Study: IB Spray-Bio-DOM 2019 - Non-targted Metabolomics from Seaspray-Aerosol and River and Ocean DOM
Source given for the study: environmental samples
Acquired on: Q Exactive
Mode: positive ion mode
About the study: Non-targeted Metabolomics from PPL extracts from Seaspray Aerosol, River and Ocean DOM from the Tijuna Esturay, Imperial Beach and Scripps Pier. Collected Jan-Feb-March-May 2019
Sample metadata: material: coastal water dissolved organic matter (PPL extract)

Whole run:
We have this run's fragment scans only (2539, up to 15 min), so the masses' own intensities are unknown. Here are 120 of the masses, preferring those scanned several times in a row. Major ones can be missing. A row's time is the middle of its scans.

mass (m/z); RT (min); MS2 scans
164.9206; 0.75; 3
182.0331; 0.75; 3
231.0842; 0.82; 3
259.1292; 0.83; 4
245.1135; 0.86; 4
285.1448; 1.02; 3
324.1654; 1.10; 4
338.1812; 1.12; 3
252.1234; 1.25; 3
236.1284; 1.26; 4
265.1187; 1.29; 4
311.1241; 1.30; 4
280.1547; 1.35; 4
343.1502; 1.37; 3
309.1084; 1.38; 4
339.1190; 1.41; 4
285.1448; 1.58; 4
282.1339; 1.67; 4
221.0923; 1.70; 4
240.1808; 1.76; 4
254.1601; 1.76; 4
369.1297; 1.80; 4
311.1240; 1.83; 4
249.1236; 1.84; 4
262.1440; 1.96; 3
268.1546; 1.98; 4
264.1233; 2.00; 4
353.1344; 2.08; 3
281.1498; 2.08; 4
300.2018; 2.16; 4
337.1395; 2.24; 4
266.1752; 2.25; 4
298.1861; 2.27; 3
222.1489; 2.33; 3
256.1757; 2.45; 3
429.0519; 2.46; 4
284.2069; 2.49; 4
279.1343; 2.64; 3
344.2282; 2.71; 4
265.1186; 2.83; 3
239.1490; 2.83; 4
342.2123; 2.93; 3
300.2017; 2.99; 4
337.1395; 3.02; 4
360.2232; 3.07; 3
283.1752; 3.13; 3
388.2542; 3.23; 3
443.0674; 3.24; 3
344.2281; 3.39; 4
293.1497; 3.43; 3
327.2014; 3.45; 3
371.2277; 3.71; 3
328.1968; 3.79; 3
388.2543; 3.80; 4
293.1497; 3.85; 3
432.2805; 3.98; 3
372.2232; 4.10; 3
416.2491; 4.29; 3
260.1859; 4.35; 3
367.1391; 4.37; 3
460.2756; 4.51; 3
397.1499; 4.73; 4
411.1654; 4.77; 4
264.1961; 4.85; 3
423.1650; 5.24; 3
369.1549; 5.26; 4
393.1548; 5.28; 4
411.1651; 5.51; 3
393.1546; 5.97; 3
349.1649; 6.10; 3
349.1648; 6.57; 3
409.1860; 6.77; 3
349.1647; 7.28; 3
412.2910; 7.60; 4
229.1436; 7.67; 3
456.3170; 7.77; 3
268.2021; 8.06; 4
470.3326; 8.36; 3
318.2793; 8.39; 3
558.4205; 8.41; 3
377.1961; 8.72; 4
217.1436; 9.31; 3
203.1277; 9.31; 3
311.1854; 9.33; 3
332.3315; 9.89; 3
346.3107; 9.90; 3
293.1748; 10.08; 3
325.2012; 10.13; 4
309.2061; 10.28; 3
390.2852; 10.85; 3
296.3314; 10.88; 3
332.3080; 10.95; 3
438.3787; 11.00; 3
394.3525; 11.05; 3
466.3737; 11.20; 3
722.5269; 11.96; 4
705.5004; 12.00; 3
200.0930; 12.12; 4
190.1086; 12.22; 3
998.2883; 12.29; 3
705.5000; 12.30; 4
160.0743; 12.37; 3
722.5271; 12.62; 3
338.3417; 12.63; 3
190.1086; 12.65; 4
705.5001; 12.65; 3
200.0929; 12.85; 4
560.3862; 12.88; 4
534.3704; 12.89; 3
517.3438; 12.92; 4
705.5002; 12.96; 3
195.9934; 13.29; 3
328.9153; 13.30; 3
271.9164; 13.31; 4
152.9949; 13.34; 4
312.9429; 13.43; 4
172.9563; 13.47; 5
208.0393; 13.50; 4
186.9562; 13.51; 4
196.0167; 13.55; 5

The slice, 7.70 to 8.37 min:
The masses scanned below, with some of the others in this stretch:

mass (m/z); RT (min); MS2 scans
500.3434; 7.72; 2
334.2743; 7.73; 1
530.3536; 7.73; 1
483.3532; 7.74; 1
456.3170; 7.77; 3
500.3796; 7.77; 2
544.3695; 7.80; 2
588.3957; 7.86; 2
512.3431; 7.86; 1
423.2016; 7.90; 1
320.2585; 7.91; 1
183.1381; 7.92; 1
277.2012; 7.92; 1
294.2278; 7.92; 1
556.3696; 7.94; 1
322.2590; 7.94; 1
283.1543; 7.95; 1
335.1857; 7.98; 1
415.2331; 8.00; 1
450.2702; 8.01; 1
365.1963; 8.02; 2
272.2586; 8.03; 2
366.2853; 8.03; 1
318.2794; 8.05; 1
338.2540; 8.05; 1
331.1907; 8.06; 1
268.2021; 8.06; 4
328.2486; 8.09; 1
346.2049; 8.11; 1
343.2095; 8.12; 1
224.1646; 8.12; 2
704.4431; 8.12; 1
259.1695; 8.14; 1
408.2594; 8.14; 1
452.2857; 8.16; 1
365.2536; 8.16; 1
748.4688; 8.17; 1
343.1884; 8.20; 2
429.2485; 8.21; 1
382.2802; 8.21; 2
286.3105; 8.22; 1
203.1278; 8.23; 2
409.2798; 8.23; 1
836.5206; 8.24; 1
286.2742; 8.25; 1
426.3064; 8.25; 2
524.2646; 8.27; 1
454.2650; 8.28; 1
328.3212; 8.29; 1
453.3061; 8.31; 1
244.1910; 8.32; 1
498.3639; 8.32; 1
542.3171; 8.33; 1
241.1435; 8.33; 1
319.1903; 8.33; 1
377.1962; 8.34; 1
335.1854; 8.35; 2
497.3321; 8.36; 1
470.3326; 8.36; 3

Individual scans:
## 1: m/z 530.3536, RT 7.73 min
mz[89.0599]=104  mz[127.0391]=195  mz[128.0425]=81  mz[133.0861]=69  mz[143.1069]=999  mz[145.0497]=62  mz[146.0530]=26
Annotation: [M+NH4]+ of C24H48O11; best candidate, uncertain: CCCCCC(=O)OCCOCCOCCOCCOCCOCCOCCOCCOCCO. (p = 0.65).
Fragment ions: 89.0599 = C4H9O2+; 127.0391 = C6H7O3+; 133.0861 = C6H13O3+; 143.1069 = C8H15O2+; 145.0497 = C6H9O4+
Candidates for C24H48O11 [M+NH4]+, with the chance of each: CCCCCC(=O)OCCOCCOCCOCCOCCOCCOCCOCCOCCO, p=65%; other, p=35%

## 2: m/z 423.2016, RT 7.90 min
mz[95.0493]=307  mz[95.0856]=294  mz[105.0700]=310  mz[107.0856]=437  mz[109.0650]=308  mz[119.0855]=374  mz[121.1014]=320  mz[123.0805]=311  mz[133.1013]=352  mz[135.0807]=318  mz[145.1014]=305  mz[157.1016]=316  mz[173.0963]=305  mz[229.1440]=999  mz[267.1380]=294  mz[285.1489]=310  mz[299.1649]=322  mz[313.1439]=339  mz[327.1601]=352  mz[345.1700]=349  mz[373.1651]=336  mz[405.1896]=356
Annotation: C22H31O8+; most likely C22H30O8 as [M+H]+. No structure assigned. (p = 0.90).
Fragment ions: 95.0493 = C6H7O+; 95.0856 = C7H11+; 105.0700 = C8H9+; 107.0856 = C8H11+; 109.0650 = C7H9O+; 119.0855 = C9H11+; 121.1014 = C9H13+; 123.0805 = C8H11O+; 133.1013 = C10H13+; 135.0807 = C9H11O+; 145.1014 = C11H13+; 157.1016 = C12H13+; 173.0963 = C12H13O+; 229.1440 = C12H21O4+; 285.1489 = C18H21O3+; 299.1649 = C19H23O3+; 313.1439 = C19H21O4+; 327.1601 = C20H23O4+; 345.1700 = C20H25O5+ loss of C2H6O3; 373.1651 = C21H25O6+

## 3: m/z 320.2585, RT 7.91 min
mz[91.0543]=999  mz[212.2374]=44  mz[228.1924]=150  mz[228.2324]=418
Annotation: C20H34NO2+; most likely C20H34NO2 as [M]+. No structure assigned. (p = 0.73).
Fragment ions: 91.0543 = C7H7+; 212.2374 = C14H30N+; 228.2324 = C14H30NO+ loss of C6H4O
Candidates for C20H34NO2 [M]+, with the chance of each: C[N+](C)(CCCCCCCCCCC(=O)O)Cc1ccccc1 (in silico), p=20%; other, p=80%

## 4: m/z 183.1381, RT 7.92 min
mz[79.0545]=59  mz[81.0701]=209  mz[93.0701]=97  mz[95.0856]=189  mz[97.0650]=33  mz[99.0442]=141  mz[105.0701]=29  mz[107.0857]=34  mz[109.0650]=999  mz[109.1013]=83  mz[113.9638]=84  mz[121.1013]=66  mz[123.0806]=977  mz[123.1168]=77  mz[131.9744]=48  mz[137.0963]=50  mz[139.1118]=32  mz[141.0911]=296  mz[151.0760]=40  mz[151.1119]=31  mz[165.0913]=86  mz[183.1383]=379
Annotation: Ion formula C11H19O2+; adduct and structure open. (p = 0.99).
Fragment ions: 79.0545 = C6H7+; 81.0701 = C6H9+; 93.0701 = C7H9+ loss of C4H10O2; 95.0856 = C7H11+ loss of C4H8O2; 99.0442 = C5H7O2+ loss of C6H12; 109.0650 = C7H9O+ loss of C4H10O; 109.1013 = C8H13+ loss of C3H6O2; 121.1013 = C9H13+ loss of C2H6O2; 123.0806 = C8H11O+ loss of C3H8O; 123.1168 = C9H15+ loss of C2H4O2; 137.0963 = C9H13O+ loss of C2H6O; 141.0911 = C8H13O2+ loss of C3H6; 183.1383 = C11H19O2+ precursor

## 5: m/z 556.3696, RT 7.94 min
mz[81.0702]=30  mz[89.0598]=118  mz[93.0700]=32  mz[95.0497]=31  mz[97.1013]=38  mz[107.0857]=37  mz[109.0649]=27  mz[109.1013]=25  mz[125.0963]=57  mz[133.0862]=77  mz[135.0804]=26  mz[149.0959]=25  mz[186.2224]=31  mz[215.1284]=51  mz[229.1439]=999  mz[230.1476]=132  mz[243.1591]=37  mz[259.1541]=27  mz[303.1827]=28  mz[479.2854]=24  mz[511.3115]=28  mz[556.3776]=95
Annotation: C26H54NO11+; most likely C26H50O11 as [M+NH4]+. No structure assigned. This scan alone may not settle the call. (p = 0.91).
Fragment ions: 89.0598 = C4H9O2+; 125.0963 = C8H13O+; 133.0862 = C6H13O3+; 215.1284 = C11H19O4+; 229.1439 = C12H21O4+

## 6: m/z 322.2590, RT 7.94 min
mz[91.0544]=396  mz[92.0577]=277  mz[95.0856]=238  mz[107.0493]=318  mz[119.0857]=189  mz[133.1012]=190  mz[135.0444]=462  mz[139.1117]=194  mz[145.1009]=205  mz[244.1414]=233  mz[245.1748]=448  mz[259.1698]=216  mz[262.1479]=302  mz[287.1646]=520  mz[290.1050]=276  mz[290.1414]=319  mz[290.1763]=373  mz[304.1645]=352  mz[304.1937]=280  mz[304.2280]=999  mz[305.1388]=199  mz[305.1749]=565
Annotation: Best ion formula, uncertain: C16H36NO5+. This ion alone may not settle the call.

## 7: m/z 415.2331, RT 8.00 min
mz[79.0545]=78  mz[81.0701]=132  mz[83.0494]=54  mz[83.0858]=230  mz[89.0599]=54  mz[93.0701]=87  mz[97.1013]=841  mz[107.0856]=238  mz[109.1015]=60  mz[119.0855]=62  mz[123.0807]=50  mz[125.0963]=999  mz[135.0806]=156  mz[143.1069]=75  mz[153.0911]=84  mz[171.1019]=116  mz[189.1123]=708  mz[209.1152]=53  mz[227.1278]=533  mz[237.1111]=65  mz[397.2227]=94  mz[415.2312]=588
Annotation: Ion formula C21H35O8+; adduct and structure open. (p = 0.94).
Fragment ions: 79.0545 = C6H7+; 81.0701 = C6H9+; 83.0494 = C5H7O+; 83.0858 = C6H11+; 89.0599 = C4H9O2+; 93.0701 = C7H9+; 97.1013 = C7H13+; 107.0856 = C8H11+; 109.1015 = C8H13+; 119.0855 = C9H11+; 123.0807 = C8H11O+; 125.0963 = C8H13O+; 135.0806 = C9H11O+; 143.1069 = C8H15O2+; 153.0911 = C9H13O2+; 171.1019 = C9H15O3+; 189.1123 = C9H17O4+; 227.1278 = C12H19O4+; 397.2227 = C21H33O7+ loss of H2O; 415.2312 = C21H35O8+ precursor

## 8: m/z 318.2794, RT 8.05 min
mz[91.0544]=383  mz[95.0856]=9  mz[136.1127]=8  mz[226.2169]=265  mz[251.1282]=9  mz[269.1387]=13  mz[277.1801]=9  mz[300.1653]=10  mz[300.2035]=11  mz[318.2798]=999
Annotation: C21H36NO+; most likely C21H36NO as [M]+. No structure assigned. (p = 0.90).
Fragment ions: 91.0544 = C7H7+; 226.2169 = C14H28NO+ loss of C7H8; 318.2798 = C21H36NO+ precursor
Candidates for C21H36NO [M]+, with the chance of each: CC(=O)CCCCCCCCCC[N+](C)(C)Cc1ccccc1 (in silico), p=23%; other, p=77%

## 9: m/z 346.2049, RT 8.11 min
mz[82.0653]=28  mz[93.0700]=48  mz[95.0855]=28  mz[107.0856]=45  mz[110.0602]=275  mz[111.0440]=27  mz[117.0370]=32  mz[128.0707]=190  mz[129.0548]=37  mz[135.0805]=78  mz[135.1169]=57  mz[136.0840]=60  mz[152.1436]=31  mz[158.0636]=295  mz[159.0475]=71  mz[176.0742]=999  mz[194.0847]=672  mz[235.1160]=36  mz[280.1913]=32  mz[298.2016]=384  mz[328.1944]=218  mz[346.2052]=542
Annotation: Best ion formula, uncertain: C17H32NO4S+. (p = 0.87).
Fragment ions: 93.0700 = C7H9+; 107.0856 = C8H11+; 110.0602 = C6H8NO+; 128.0707 = C6H10NO2+; 135.0805 = C9H11O+; 135.1169 = C10H15+; 158.0636 = C7H12NOS+; 159.0475 = C7H11O2S+; 176.0742 = C7H14NO2S+; 194.0847 = C7H16NO3S+; 298.2016 = C16H28NO4+ loss of CH4S; 328.1944 = C17H30NO3S+ loss of H2O; 346.2052 = C17H32NO4S+ precursor

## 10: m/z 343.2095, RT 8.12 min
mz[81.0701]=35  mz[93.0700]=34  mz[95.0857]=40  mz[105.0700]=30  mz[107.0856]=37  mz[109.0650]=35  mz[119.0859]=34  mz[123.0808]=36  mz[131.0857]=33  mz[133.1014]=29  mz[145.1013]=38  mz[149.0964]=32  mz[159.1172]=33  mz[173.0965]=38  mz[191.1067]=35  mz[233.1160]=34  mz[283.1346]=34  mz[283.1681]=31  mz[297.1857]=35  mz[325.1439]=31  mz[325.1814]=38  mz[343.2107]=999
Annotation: C16H32NaO6+; most likely C16H32O6 as [M+Na]+. No structure assigned. This ion alone may not settle the call. (p = 0.92).
Fragment ions: 81.0701 = C6H9+; 93.0700 = C7H9+; 95.0857 = C7H11+; 105.0700 = C8H9+; 107.0856 = C8H11+; 109.0650 = C7H9O+; 119.0859 = C9H11+; 123.0808 = C8H11O+; 131.0857 = C10H11+; 133.1014 = C10H13+; 145.1013 = C11H13+; 149.0964 = C10H13O+; 159.1172 = C12H15+; 173.0965 = C12H13O+; 343.2107 = C16H32NaO6+ precursor

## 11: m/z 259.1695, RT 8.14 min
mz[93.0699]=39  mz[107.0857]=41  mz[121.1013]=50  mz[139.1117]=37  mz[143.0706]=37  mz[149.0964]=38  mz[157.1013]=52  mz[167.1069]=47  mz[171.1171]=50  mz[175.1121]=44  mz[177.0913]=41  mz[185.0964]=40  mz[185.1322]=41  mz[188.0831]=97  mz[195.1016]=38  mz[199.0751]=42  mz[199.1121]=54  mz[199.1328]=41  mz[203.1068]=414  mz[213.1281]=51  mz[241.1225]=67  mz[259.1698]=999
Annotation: Ion formula C17H23O2+; adduct and structure open. (p = 1.00).
Fragment ions: 93.0699 = C7H9+; 107.0857 = C8H11+; 121.1013 = C9H13+; 139.1117 = C9H15O+; 149.0964 = C10H13O+; 157.1013 = C12H13+; 167.1069 = C10H15O2+ loss of C7H8; 171.1171 = C13H15+ loss of C4H8O2; 175.1121 = C12H15O+ loss of C5H8O; 177.0913 = C11H13O2+ loss of C6H10; 185.0964 = C13H13O+ loss of C4H10O; 185.1322 = C14H17+ loss of C3H6O2; 188.0831 = C12H12O2+•; 199.1121 = C14H15O+ loss of C3H8O; 203.1068 = C13H15O2+ loss of C4H8; 213.1281 = C15H17O+ loss of C2H6O; 259.1698 = C17H23O2+ precursor

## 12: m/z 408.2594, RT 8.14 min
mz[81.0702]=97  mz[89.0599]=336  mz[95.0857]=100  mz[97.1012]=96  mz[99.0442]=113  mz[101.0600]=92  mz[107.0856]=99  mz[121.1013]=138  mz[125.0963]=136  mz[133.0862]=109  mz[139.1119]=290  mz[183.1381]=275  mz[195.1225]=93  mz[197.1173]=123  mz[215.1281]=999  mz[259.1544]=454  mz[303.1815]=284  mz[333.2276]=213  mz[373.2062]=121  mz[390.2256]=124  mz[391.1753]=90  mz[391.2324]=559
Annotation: C19H38NO8+; most likely C19H34O8 as [M+NH4]+. No structure assigned. (p = 0.91).
Fragment ions: 81.0702 = C6H9+; 89.0599 = C4H9O2+; 95.0857 = C7H11+; 97.1012 = C7H13+; 99.0442 = C5H7O2+; 101.0600 = C5H9O2+; 107.0856 = C8H11+; 121.1013 = C9H13+; 125.0963 = C8H13O+; 133.0862 = C6H13O3+; 139.1119 = C9H15O+; 183.1381 = C11H19O2+; 195.1225 = C8H19O5+; 197.1173 = C11H17O3+; 215.1281 = C11H19O4+; 259.1544 = C13H23O5+; 333.2276 = C17H33O6+ loss of C2H5NO2; 391.2324 = C19H35O8+ loss of NH3
Candidates for C19H34O8 [M+NH4]+, with the chance of each: O=C1CCCCCCCC(=O)OCCOCCOCCOCCOCCO1 (in silico), p=16%; other, p=84%

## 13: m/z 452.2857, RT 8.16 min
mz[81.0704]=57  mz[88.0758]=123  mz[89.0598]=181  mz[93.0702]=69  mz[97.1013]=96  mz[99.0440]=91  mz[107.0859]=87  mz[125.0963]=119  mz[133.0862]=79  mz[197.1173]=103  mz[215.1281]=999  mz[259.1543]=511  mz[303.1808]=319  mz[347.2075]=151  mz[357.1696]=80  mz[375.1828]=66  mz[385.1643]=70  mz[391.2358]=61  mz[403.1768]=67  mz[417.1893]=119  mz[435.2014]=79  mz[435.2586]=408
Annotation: Ion formula C21H42NO9+; adduct and structure open. (p = 0.95).
Fragment ions: 81.0704 = C6H9+; 89.0598 = C4H9O2+; 93.0702 = C7H9+; 97.1013 = C7H13+; 99.0440 = C5H7O2+; 107.0859 = C8H11+; 125.0963 = C8H13O+; 133.0862 = C6H13O3+; 197.1173 = C11H17O3+; 215.1281 = C11H19O4+; 259.1543 = C13H23O5+; 303.1808 = C15H27O6+; 347.2075 = C17H31O7+; 435.2586 = C21H39O9+ loss of NH3

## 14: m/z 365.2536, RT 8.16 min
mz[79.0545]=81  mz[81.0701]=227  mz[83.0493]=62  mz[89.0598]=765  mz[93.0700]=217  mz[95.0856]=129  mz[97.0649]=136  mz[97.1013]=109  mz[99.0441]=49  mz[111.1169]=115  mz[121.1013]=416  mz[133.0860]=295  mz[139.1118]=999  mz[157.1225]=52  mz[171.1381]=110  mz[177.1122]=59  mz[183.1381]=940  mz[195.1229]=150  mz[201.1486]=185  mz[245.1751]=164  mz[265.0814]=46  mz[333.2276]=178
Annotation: C18H37O7+; most likely C18H36O7 as [M+H]+. No structure assigned. (p = 1.00).
Fragment ions: 79.0545 = C6H7+; 81.0701 = C6H9+; 83.0493 = C5H7O+; 89.0598 = C4H9O2+; 93.0700 = C7H9+; 95.0856 = C7H11+; 97.0649 = C6H9O+; 97.1013 = C7H13+; 99.0441 = C5H7O2+; 111.1169 = C8H15+; 121.1013 = C9H13+; 133.0860 = C6H13O3+; 139.1118 = C9H15O+; 157.1225 = C9H17O2+; 171.1381 = C10H19O2+; 177.1122 = C8H17O4+; 183.1381 = C11H19O2+; 195.1229 = C8H19O5+; 201.1486 = C11H21O3+; 245.1751 = C13H25O4+; 333.2276 = C17H33O6+ loss of CH4O

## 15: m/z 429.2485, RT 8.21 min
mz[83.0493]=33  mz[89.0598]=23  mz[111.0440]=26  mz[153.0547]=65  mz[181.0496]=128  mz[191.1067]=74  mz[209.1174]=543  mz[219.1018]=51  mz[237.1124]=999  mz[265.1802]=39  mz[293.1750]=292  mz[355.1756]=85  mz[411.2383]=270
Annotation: Ion formula C22H37O8+; adduct and structure open. (p = 0.98).
Fragment ions: 153.0547 = C8H9O3+; 181.0496 = C9H9O4+; 191.1067 = C12H15O2+; 209.1174 = C12H17O3+; 219.1018 = C13H15O3+; 237.1124 = C13H17O4+; 293.1750 = C17H25O4+; 355.1756 = C18H27O7+ loss of C4H10O; 411.2383 = C22H35O7+ loss of H2O

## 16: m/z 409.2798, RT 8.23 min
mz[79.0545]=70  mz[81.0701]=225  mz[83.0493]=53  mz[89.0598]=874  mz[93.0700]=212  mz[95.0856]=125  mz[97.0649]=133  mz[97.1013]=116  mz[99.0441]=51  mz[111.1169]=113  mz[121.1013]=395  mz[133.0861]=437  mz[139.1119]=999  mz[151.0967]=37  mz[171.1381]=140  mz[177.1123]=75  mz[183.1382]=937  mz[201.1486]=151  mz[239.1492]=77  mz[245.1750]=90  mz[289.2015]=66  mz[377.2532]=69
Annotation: C20H41O8+; most likely C20H40O8 as [M+H]+. No structure assigned. (p = 0.99).
Fragment ions: 79.0545 = C6H7+; 81.0701 = C6H9+; 83.0493 = C5H7O+; 89.0598 = C4H9O2+; 93.0700 = C7H9+; 95.0856 = C7H11+; 97.0649 = C6H9O+; 97.1013 = C7H13+; 99.0441 = C5H7O2+; 111.1169 = C8H15+; 121.1013 = C9H13+; 133.0861 = C6H13O3+; 139.1119 = C9H15O+; 171.1381 = C10H19O2+; 177.1123 = C8H17O4+; 183.1382 = C11H19O2+; 201.1486 = C11H21O3+; 239.1492 = C10H23O6+; 245.1750 = C13H25O4+; 289.2015 = C15H29O5+; 377.2532 = C19H37O7+ loss of CH4O

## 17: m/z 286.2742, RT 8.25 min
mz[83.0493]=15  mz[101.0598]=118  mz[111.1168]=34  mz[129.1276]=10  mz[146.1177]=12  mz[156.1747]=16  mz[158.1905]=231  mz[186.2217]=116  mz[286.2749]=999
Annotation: Ion formula C17H36NO2+; adduct and structure open. (p = 0.99).
Fragment ions: 83.0493 = C5H7O+; 101.0598 = C5H9O2+; 111.1168 = C8H15+; 129.1276 = C8H17O+; 146.1177 = C7H16NO2+; 156.1747 = C10H22N+; 158.1905 = C10H24N+; 186.2217 = C12H28N+; 286.2749 = C17H36NO2+ precursor
Candidates for C17H36NO2 [M]+, with the chance of each: CCCCCCCCCC[N+](C)(C)CCCCC(=O)O (in silico), p=11%; other, p=89%

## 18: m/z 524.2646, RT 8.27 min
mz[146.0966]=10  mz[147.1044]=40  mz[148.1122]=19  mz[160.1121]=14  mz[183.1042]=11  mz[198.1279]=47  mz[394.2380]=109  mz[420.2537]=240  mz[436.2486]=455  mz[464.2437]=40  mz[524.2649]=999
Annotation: Best ion formula, uncertain: C30H38NO7+. (p = 0.69).
Fragment ions: 148.1122 = C10H14N+; 198.1279 = C14H16N+; 394.2380 = C25H32NO3+; 420.2537 = C27H34NO3+; 436.2486 = C27H34NO4+ loss of C3H4O3; 464.2437 = C28H34NO5+ loss of C2H4O2; 524.2649 = C30H38NO7+ precursor

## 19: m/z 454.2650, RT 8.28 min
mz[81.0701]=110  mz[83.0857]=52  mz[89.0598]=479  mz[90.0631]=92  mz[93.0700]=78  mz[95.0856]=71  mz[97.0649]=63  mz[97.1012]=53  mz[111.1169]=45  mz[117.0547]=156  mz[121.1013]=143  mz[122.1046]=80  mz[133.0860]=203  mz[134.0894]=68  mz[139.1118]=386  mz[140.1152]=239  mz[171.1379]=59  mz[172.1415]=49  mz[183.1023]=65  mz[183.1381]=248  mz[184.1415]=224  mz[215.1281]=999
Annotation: C20H40NO10+; most likely C20H36O10 as [M+NH4]+. No structure assigned. (p = 0.90).
Fragment ions: 81.0701 = C6H9+; 83.0857 = C6H11+; 89.0598 = C4H9O2+; 93.0700 = C7H9+; 95.0856 = C7H11+; 97.0649 = C6H9O+; 97.1012 = C7H13+; 111.1169 = C8H15+; 117.0547 = C5H9O3+; 121.1013 = C9H13+; 133.0860 = C6H13O3+; 139.1118 = C9H15O+; 171.1379 = C10H19O2+; 183.1023 = C10H15O3+; 183.1381 = C11H19O2+; 215.1281 = C11H19O4+

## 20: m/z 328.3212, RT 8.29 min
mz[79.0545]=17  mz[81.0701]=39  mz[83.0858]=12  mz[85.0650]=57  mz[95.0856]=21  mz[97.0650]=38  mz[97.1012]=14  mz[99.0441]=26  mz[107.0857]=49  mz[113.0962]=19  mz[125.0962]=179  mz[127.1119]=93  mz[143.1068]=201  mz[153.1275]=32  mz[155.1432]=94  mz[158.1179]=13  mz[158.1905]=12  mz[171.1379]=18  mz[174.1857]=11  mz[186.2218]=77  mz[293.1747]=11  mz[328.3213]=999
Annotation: Ion formula C20H42NO2+; adduct and structure open. (p = 0.99).
Fragment ions: 79.0545 = C6H7+; 81.0701 = C6H9+; 83.0858 = C6H11+; 85.0650 = C5H9O+; 95.0856 = C7H11+; 97.0650 = C6H9O+; 97.1012 = C7H13+; 99.0441 = C5H7O2+; 107.0857 = C8H11+; 113.0962 = C7H13O+; 125.0962 = C8H13O+; 127.1119 = C8H15O+; 143.1068 = C8H15O2+; 153.1275 = C10H17O+; 155.1432 = C10H19O+; 158.1179 = C8H16NO2+; 158.1905 = C10H24N+; 171.1379 = C10H19O2+; 174.1857 = C10H24NO+; 186.2218 = C12H28N+; 328.3213 = C20H42NO2+ precursor

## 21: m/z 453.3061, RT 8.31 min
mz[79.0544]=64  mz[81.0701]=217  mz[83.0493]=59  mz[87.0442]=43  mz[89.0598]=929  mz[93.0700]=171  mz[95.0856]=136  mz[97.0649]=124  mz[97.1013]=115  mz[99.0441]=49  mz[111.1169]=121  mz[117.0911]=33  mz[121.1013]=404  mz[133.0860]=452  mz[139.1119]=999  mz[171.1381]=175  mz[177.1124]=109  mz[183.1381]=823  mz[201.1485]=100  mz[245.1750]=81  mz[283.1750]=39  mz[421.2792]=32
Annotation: C22H45O9+; most likely C22H44O9 as [M+H]+. No structure assigned. (p = 0.97).
Fragment ions: 79.0544 = C6H7+; 81.0701 = C6H9+; 83.0493 = C5H7O+; 87.0442 = C4H7O2+; 89.0598 = C4H9O2+; 93.0700 = C7H9+; 95.0856 = C7H11+; 97.0649 = C6H9O+; 97.1013 = C7H13+; 99.0441 = C5H7O2+; 111.1169 = C8H15+; 121.1013 = C9H13+; 133.0860 = C6H13O3+; 139.1119 = C9H15O+; 171.1381 = C10H19O2+; 177.1124 = C8H17O4+; 183.1381 = C11H19O2+; 201.1485 = C11H21O3+; 245.1750 = C13H25O4+

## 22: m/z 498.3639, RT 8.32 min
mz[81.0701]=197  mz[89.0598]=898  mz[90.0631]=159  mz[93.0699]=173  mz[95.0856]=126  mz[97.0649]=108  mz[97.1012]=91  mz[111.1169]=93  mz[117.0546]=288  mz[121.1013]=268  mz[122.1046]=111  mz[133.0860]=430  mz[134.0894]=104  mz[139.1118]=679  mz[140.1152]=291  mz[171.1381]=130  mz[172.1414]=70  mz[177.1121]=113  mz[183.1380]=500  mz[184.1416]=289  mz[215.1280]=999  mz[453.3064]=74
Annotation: C24H52NO9+; most likely C24H48O9 as [M+NH4]+. No structure assigned. (p = 0.80).
Fragment ions: 81.0701 = C6H9+; 89.0598 = C4H9O2+; 93.0699 = C7H9+; 95.0856 = C7H11+; 97.0649 = C6H9O+; 97.1012 = C7H13+; 111.1169 = C8H15+; 117.0546 = C5H9O3+; 121.1013 = C9H13+; 133.0860 = C6H13O3+; 139.1118 = C9H15O+; 171.1381 = C10H19O2+; 177.1121 = C8H17O4+; 183.1380 = C11H19O2+; 215.1280 = C11H19O4+; 453.3064 = C22H45O9+ loss of C2H7N

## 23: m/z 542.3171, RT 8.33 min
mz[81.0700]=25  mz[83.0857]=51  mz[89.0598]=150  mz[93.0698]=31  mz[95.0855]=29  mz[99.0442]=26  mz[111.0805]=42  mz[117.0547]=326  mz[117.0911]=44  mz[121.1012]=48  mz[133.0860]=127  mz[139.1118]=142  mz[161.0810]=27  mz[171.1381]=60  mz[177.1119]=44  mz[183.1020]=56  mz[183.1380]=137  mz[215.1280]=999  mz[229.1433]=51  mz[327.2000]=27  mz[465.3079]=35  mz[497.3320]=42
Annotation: C24H48NO12+; most likely C24H44O12 as [M+NH4]+. No structure assigned. (p = 0.97).
Fragment ions: 83.0857 = C6H11+; 89.0598 = C4H9O2+; 111.0805 = C7H11O+; 117.0547 = C5H9O3+; 117.0911 = C6H13O2+; 121.1012 = C9H13+; 133.0860 = C6H13O3+; 139.1118 = C9H15O+; 171.1381 = C10H19O2+; 177.1119 = C8H17O4+; 183.1020 = C10H15O3+; 183.1380 = C11H19O2+; 215.1280 = C11H19O4+; 229.1433 = C12H21O4+

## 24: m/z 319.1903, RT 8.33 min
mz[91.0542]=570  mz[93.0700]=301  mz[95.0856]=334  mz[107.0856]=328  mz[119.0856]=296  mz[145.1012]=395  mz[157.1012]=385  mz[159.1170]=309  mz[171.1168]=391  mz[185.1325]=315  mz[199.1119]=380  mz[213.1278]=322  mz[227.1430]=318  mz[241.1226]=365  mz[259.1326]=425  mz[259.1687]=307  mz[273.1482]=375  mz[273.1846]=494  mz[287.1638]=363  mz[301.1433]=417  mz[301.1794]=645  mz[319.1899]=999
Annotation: Ion formula C19H27O4+; adduct and structure open. (p = 1.00).
Fragment ions: 91.0542 = C7H7+; 93.0700 = C7H9+; 95.0856 = C7H11+; 107.0856 = C8H11+; 119.0856 = C9H11+; 145.1012 = C11H13+; 157.1012 = C12H13+; 159.1170 = C12H15+; 171.1168 = C13H15+; 185.1325 = C14H17+; 199.1119 = C14H15O+; 213.1278 = C15H17O+; 227.1430 = C16H19O+ loss of C3H8O3; 241.1226 = C16H17O2+; 259.1326 = C16H19O3+ loss of C3H8O; 259.1687 = C17H23O2+ loss of C2H4O2; 273.1482 = C17H21O3+ loss of C2H6O; 273.1846 = C18H25O2+ loss of CH2O2; 287.1638 = C18H23O3+ loss of CH4O; 301.1794 = C19H25O3+ loss of H2O; 319.1899 = C19H27O4+ precursor

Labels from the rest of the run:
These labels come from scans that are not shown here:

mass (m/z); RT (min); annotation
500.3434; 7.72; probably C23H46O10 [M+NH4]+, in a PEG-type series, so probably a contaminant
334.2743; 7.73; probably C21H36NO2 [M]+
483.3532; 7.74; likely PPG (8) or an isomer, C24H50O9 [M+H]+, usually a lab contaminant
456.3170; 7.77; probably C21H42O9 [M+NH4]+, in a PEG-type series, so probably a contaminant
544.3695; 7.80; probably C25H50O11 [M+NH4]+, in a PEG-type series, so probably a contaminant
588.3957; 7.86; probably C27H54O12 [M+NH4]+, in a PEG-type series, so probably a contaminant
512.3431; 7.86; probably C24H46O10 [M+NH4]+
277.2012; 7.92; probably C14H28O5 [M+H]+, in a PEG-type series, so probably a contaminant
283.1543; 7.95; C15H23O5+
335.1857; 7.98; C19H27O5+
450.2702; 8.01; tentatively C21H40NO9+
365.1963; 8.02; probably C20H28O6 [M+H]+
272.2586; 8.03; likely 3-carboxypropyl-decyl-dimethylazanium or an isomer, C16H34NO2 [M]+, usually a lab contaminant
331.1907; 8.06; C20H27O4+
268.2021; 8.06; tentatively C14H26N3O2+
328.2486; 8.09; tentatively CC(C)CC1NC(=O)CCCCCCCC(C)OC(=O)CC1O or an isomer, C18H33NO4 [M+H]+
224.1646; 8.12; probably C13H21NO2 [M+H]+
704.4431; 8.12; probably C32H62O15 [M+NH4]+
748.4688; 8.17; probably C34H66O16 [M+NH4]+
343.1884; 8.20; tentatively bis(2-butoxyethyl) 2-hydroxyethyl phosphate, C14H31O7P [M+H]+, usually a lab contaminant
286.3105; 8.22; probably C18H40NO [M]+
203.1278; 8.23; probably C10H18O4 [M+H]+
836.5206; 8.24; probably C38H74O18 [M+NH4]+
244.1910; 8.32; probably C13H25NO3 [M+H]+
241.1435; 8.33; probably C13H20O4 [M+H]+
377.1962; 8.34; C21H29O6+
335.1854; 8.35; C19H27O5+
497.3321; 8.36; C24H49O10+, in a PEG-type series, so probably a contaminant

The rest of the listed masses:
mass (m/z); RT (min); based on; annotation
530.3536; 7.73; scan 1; tentatively CCCCCC(=O)OCCOCCOCCOCCOCCOCCOCCOCCOCCO, C24H48O11 [M+NH4]+, usually a lab contaminant
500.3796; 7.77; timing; probably [M+NH4]+ of the molecule that gives 483.3532 (likely PPG (8) or an isomer), usually a lab contaminant
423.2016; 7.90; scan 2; probably C22H30O8 [M+H]+
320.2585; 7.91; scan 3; probably C20H34NO2 [M]+
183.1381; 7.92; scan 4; C11H19O2+
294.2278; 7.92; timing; probably [M+NH4]+ of the molecule that gives 277.2012 (C14H28O5), in a PEG-type series, so probably a contaminant
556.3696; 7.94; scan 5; probably C26H50O11 [M+NH4]+
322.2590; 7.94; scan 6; tentatively C16H36NO5+, in a PEG-type series, so probably a contaminant
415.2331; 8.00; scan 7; C21H35O8+
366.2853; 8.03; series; probably an ethoxylated polymer, in a series 44.026 Da apart in neutral mass
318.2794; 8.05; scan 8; probably C21H36NO [M]+
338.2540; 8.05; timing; probably [M+NH4]+ of the molecule that gives 343.2095 (C16H32O6)
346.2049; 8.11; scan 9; tentatively C17H32NO4S+
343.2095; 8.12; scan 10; probably C16H32O6 [M+Na]+
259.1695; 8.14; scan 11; C17H23O2+
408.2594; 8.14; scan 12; probably C19H34O8 [M+NH4]+
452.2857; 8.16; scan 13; C21H42NO9+
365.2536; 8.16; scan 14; probably C18H36O7 [M+H]+, in a PEG-type series, so probably a contaminant
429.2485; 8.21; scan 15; C22H37O8+
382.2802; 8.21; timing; probably [M+NH4]+ of the molecule that gives 365.2536 (C18H36O7), in a PEG-type series, so probably a contaminant
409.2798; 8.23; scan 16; probably C20H40O8 [M+H]+, in a PEG-type series, so probably a contaminant
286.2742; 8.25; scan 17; C17H36NO2+
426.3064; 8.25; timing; probably [M+NH4]+ of the molecule that gives 409.2798 (C20H40O8), in a PEG-type series, so probably a contaminant
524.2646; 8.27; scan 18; tentatively C30H38NO7+
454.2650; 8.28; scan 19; probably C20H36O10 [M+NH4]+
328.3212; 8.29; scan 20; C20H42NO2+
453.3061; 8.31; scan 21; probably C22H44O9 [M+H]+, in a PEG-type series, so probably a contaminant
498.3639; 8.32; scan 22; probably C24H48O9 [M+NH4]+, in a PEG-type series, so probably a contaminant
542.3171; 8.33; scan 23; probably C24H44O12 [M+NH4]+
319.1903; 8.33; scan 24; C19H27O4+
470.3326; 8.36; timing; probably [M+NH4]+ of the molecule that gives 453.3061 (C22H44O9), in a PEG-type series, so probably a contaminant

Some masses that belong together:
- At 7.74 min, 2 masses probably come from one molecule, likely PPG (8) or an isomer (C24H50O9), usually a lab contaminant: 483.3532 [M+H]+ and 500.3796 [M+NH4]+.
- At 7.92 min, 2 masses probably come from one molecule, C14H28O5, in a PEG-type series, so probably a contaminant: 277.2012 [M+H]+ and 294.2278 [M+NH4]+.
- At 8.12 min, 2 masses probably come from one molecule, C16H32O6: 343.2095 [M+Na]+ and 338.2540 [M+NH4]+.
- At 8.16 min, 2 masses probably come from one molecule, C18H36O7, in a PEG-type series, so probably a contaminant: 365.2536 [M+H]+ and 382.2802 [M+NH4]+.
- At 8.23 min, 2 masses probably come from one molecule, C20H40O8, in a PEG-type series, so probably a contaminant: 409.2798 [M+H]+ and 426.3064 [M+NH4]+.
- At 8.31 min, 2 masses probably come from one molecule, C22H44O9, in a PEG-type series, so probably a contaminant: 453.3061 [M+H]+ and 470.3326 [M+NH4]+.